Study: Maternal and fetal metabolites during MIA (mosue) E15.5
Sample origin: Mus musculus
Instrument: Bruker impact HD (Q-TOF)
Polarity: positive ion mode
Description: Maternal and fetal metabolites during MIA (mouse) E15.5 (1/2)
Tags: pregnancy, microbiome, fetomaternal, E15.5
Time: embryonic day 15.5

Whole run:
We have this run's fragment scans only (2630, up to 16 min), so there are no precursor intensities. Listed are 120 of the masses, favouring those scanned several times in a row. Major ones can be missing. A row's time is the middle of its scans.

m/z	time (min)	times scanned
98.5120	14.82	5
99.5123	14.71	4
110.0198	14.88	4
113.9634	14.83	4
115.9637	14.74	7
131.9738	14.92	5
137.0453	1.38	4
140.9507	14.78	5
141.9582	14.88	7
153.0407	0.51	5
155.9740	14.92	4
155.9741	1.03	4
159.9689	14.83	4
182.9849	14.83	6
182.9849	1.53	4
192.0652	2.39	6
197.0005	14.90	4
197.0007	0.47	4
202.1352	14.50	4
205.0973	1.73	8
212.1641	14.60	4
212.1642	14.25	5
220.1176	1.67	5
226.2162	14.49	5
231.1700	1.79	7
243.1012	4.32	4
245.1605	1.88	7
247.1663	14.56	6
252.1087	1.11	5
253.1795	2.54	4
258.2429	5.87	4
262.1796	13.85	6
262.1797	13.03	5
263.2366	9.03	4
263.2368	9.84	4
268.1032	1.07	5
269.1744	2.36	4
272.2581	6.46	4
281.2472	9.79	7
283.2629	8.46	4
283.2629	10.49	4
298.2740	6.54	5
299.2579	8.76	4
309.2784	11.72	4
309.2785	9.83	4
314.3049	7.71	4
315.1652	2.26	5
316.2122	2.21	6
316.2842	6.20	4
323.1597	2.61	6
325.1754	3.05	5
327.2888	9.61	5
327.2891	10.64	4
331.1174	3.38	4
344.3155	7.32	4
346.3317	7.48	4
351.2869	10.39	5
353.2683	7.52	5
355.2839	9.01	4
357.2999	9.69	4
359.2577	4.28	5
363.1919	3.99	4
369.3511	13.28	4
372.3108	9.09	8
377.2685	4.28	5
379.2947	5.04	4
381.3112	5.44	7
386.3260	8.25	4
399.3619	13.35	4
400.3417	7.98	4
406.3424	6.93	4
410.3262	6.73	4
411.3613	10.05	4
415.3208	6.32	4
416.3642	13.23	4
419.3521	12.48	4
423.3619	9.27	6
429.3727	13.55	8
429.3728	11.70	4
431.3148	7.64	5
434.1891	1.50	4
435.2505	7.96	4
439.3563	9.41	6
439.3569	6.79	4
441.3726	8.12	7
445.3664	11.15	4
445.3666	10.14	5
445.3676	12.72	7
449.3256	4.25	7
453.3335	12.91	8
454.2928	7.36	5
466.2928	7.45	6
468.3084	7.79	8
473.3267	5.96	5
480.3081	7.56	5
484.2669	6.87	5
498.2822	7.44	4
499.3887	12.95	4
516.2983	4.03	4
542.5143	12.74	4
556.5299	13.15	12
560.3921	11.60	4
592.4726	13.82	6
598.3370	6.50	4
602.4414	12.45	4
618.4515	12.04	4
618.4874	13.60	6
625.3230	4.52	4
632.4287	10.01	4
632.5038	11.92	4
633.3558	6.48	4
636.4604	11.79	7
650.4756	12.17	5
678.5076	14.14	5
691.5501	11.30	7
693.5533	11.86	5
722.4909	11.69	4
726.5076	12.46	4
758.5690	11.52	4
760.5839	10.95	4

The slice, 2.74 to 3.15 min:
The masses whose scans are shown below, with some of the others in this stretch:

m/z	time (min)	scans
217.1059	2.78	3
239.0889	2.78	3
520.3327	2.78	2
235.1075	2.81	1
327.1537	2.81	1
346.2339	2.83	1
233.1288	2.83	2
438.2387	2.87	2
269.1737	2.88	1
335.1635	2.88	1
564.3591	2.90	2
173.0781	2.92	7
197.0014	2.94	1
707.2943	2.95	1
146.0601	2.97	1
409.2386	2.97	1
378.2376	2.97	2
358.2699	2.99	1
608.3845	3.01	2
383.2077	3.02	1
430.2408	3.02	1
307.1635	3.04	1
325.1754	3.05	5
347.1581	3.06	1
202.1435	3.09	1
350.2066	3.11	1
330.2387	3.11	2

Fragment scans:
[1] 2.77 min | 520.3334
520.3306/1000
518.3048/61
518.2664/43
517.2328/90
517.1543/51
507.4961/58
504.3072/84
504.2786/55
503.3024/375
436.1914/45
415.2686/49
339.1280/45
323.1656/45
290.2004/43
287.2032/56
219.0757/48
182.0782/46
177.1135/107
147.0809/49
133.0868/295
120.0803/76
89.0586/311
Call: Best ion formula, uncertain: C22H50NO12+.

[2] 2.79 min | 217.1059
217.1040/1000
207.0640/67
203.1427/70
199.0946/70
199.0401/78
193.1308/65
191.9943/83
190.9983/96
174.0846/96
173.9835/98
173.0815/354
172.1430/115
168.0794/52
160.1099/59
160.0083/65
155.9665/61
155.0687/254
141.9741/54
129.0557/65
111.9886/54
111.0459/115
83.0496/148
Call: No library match. Formula: undetermined. Mass differences fit H2O to 199.0946. Low-mass fragments fit 83.0496 C5H7O+.

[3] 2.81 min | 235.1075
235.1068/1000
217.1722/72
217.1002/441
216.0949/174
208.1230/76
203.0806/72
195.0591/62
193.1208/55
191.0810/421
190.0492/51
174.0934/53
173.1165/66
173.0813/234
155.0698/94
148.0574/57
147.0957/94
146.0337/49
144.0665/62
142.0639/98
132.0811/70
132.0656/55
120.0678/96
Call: Likely formula C12H14N2O3 ([M+H]+, ion C12H15N2O3+).

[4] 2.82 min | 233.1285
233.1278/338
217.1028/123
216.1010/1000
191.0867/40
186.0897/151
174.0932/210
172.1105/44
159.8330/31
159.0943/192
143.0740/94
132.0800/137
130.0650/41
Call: [M+H]+ of C13H16N2O2; best candidate, uncertain: Tryptophan ethyl ester, CCOC(=O)C(N)Cc1c[nH]c2ccccc12. The call may need more than this one scan.
Ranked candidates for C13H16N2O2 [M+H]+:
- Tryptophan ethyl ester, CCOC(=O)C(N)Cc1c[nH]c2ccccc12: 0.58
- none of these: 0.42
Assigned peaks:
- m/z 233.1278 C13H17N2O2+ precursor
- m/z 216.1010 C13H14NO2+
- m/z 132.0800 C9H10N+
- m/z 130.0650 C9H8N+

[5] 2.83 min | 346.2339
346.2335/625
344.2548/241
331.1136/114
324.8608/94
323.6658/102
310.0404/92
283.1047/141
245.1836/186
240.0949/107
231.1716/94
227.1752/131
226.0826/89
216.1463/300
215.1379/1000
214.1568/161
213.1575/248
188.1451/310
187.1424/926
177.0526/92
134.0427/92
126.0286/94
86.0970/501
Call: Likely formula C16H31N3O5 ([M+H]+, ion C16H32N3O5+).

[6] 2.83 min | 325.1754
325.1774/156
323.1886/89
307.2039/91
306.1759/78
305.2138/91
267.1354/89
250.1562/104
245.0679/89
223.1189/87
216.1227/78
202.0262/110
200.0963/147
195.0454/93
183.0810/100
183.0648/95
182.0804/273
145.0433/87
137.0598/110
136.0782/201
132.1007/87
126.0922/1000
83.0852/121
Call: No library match. Formula: undetermined. Low-mass fragments fit 137.0598 C8H9O2+, 83.0852 C6H11+.

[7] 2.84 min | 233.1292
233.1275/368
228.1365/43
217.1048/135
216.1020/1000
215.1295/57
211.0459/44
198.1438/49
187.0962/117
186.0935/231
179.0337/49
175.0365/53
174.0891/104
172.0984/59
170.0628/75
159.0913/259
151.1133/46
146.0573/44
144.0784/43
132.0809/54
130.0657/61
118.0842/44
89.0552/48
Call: Best ion formula, uncertain: C13H17N2O2+. The call may need more than this one scan.
Ranked candidates for C13H16N2O2 [M+H]+:
- Tryptophan ethyl ester, CCOC(=O)C(N)Cc1c[nH]c2ccccc12: 0.46
- none of these: 0.54
Assigned peaks:
- m/z 233.1275 C13H17N2O2+ precursor
- m/z 216.1020 C13H14NO2+
- m/z 159.0913 C10H11N2+
- m/z 132.0809 C9H10N+
- m/z 130.0657 C9H8N+

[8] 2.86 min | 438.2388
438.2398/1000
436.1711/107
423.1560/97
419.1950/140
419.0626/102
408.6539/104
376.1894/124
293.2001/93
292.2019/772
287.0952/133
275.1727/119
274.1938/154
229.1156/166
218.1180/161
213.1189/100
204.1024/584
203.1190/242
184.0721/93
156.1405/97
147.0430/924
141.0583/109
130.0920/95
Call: [M+H]+ of C25H31N3O4, probably Dicoumaroyl Spermidine, O=C(C=Cc1ccc(O)cc1)NCCCCNCCCNC(=O)C=Cc1ccc(O)cc1.
Ranked candidates for C25H31N3O4 [M+H]+:
- Dicoumaroyl Spermidine, O=C(C=Cc1ccc(O)cc1)NCCCCNCCCNC(=O)C=Cc1ccc(O)cc1: 0.83
- none of these: 0.17
Assigned peaks:
- m/z 438.2398 C25H32N3O4+ precursor
- m/z 376.1894 C24H26NO3+
- m/z 293.2001 C20H25N2+
- m/z 292.2019 C16H26N3O2+
- m/z 218.1180 C13H16NO2+ (*CCCCNC(=O)C=Cc1ccc(O)cc1)
- m/z 204.1024 C12H14NO2+ (*CCCNC(=O)C=Cc1ccc(O)cc1)
- m/z 147.0430 C9H7O2+ coumaroyl acylium

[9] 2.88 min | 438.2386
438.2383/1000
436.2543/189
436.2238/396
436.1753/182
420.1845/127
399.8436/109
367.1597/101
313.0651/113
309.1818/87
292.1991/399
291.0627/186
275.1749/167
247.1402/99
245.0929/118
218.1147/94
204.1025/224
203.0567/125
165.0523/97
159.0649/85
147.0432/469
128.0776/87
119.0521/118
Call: [M+H]+ of C25H31N3O4; probably Dicoumaroyl Spermidine, O=C(C=Cc1ccc(O)cc1)NCCCCNCCCNC(=O)C=Cc1ccc(O)cc1 or a near isomer.

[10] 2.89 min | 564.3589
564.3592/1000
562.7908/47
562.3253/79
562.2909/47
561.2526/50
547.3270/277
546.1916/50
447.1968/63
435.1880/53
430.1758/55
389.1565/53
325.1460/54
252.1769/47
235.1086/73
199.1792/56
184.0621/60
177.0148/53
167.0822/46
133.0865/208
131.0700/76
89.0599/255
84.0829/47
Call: Best ion formula, uncertain: C24H54NO13+.

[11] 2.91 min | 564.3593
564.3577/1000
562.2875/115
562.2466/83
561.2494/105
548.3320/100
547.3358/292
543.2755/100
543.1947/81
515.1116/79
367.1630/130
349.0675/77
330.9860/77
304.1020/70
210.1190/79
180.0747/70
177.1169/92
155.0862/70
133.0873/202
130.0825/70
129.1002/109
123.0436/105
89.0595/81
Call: Best ion formula, uncertain: C24H54NO13+.

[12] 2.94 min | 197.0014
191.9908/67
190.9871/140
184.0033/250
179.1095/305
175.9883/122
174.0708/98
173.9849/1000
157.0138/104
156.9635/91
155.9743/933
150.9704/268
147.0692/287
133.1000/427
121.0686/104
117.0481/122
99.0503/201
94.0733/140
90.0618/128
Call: Likely inorganic or metal-containing ion. This scan alone may not settle the call.

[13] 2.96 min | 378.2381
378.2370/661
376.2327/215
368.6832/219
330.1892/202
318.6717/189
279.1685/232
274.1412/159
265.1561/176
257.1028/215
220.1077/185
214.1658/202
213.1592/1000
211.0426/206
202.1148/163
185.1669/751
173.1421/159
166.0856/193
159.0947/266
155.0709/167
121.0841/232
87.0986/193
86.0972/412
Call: Likely formula C20H31N3O4 ([M+H]+, ion C20H32N3O4+).

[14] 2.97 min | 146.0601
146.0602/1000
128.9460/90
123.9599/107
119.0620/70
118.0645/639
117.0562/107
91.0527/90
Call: Composition C9H8NO+; not identified further. Possibly formed in the source.
Assigned peaks:
- m/z 146.0602 C9H8NO+ precursor
- m/z 118.0645 C8H8N+
- m/z 117.0562 C8H7N+•

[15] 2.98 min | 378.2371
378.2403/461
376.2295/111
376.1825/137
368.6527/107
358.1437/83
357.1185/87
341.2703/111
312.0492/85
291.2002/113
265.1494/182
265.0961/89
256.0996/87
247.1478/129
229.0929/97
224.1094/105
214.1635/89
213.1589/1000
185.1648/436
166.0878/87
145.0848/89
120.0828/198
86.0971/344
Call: Likely formula C20H31N3O4 ([M+H]+, ion C20H32N3O4+). This scan alone may not settle the call.
Ranked candidates for C20H31N3O4 [M+H]+:
- Val-Ile-Phe, CCC(C)C(NC(=O)C(N)C(C)C)C(=O)NC(Cc1ccccc1)C(=O)O: 0.11
- Ile-Val-Phe, CCC(C)C(N)C(=O)NC(C(=O)NC(Cc1ccccc1)C(=O)O)C(C)C: 0.08
- Leu-Val-Phe, CC(C)CC(N)C(=O)NC(C(=O)NC(Cc1ccccc1)C(=O)O)C(C)C: 0.05
- none of these: 0.76
Assigned peaks:
- m/z 378.2403 C20H32N3O4+ precursor
- m/z 247.1478 C19H19+
- m/z 213.1589 C11H21N2O2+
- m/z 185.1648 C10H21N2O+
- m/z 145.0848 C7H13O3+
- m/z 86.0971 C5H12N+

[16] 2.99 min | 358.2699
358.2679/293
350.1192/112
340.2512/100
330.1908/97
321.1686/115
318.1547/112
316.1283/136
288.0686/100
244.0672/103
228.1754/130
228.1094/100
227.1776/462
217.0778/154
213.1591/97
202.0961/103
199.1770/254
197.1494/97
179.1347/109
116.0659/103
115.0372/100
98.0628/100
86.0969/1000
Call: Best ion formula, uncertain: C18H36N3O4+.

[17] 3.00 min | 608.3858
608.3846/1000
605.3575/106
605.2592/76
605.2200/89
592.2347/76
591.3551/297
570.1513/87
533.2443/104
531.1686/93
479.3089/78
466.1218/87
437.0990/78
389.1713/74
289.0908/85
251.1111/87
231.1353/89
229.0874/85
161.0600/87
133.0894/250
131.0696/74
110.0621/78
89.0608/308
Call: Best ion formula, uncertain: C26H58NO14+.

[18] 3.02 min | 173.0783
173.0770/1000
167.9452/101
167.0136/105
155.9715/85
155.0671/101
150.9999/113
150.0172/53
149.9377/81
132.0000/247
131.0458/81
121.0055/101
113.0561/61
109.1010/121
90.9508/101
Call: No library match. Formula: undetermined. Mass differences fit H2O to 155.0671, C2H4O2 to 113.0561.

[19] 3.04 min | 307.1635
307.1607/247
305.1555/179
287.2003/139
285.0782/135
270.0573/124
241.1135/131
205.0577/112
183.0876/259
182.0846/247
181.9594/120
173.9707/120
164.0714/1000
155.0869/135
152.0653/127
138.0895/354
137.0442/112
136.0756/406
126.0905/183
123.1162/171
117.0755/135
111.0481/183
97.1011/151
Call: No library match. Formula: undetermined. Low-mass fragments fit 136.0756 C8H10NO+, 123.1162 C9H15+, 97.1011 C7H13+. Possible markers: 136.0756 (tyrosine immonium).

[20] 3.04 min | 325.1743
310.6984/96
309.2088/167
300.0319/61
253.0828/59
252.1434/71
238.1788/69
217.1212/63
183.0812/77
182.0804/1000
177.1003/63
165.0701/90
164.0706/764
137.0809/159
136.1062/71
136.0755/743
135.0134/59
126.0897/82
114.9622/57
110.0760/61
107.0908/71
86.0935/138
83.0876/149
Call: Best ion formula, uncertain: C16H25N2O5+. The call may need more than this one scan.
Assigned peaks:
- m/z 238.1788 C14H24NO2+
- m/z 217.1212 C14H17O2+
- m/z 182.0804 C9H12NO3+
- m/z 165.0701 C13H9+
- m/z 164.0706 C9H10NO2+
- m/z 136.0755 C8H10NO+

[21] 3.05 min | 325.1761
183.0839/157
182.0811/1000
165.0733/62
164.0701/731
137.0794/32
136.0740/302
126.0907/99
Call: Best ion formula, uncertain: C16H25N2O5+. The call may need more than this one scan.
Assigned peaks:
- m/z 182.0811 C9H12NO3+
- m/z 164.0701 C9H10NO2+
- m/z 126.0907 C7H12NO+

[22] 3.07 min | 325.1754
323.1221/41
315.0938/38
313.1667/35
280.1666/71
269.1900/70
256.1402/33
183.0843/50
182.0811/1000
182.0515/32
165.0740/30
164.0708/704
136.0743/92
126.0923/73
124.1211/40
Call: Best ion formula, uncertain: C16H25N2O5+. The call may need more than this one scan.
Assigned peaks:
- m/z 182.0811 C9H12NO3+
- m/z 164.0708 C9H10NO2+

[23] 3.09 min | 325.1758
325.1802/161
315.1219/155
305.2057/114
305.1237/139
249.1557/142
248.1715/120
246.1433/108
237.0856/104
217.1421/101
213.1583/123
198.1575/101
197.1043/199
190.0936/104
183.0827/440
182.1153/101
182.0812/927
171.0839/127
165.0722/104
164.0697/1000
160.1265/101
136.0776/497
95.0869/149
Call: Best ion formula, uncertain: C16H25N2O5+. The call may need more than this one scan.

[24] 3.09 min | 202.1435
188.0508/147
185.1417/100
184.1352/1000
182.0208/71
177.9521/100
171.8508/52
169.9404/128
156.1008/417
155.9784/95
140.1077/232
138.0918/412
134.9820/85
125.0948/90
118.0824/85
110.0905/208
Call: Best ion formula, uncertain: C10H20NO3+. The call may need more than this one scan.

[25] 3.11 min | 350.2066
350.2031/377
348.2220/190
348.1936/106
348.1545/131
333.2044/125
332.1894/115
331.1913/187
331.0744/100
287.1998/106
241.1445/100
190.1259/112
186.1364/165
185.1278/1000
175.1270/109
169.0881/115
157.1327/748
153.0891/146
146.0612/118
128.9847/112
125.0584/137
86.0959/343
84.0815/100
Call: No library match. Ranked ion formulas (unconfirmed): C18H28N3O4+, score 0.18. Low-mass fragments fit 86.0959 C5H12N+. Possible markers: 86.0959 (leucine or isoleucine immonium).

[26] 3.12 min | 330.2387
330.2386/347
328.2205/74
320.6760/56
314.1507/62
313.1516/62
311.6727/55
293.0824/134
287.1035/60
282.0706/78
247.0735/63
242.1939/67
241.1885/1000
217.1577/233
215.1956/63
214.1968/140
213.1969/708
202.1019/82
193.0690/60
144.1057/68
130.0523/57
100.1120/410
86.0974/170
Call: Best ion formula, uncertain: C16H32N3O4+.

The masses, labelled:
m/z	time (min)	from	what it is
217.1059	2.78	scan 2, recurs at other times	unlabelled (perhaps background, or a peak's tail)
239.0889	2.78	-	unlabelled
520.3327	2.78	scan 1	tentatively C22H50NO12+
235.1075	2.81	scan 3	probably C12H14N2O3 [M+H]+
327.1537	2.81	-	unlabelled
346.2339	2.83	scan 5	probably C16H31N3O5 [M+H]+
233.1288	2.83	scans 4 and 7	tentatively Tryptophan ethyl ester, C13H16N2O2 [M+H]+
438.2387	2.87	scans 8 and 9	likely Dicoumaroyl Spermidine, C25H31N3O4 [M+H]+
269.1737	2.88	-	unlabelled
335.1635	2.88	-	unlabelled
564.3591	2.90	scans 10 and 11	tentatively C24H54NO13+
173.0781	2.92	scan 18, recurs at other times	unlabelled (perhaps background, or a peak's tail)
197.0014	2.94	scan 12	probably an inorganic or metal-containing ion
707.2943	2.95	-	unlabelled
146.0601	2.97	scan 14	probably C9H8NO+
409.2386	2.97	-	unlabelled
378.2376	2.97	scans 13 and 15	probably C20H31N3O4 [M+H]+
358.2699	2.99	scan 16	tentatively C18H36N3O4+
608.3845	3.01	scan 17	tentatively C26H58NO14+
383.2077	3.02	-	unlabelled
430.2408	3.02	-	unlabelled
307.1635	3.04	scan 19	unlabelled
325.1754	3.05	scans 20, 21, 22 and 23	tentatively C16H25N2O5+
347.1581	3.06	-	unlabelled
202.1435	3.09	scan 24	tentatively C10H20NO3+
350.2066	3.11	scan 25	unlabelled
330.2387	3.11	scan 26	tentatively C16H32N3O4+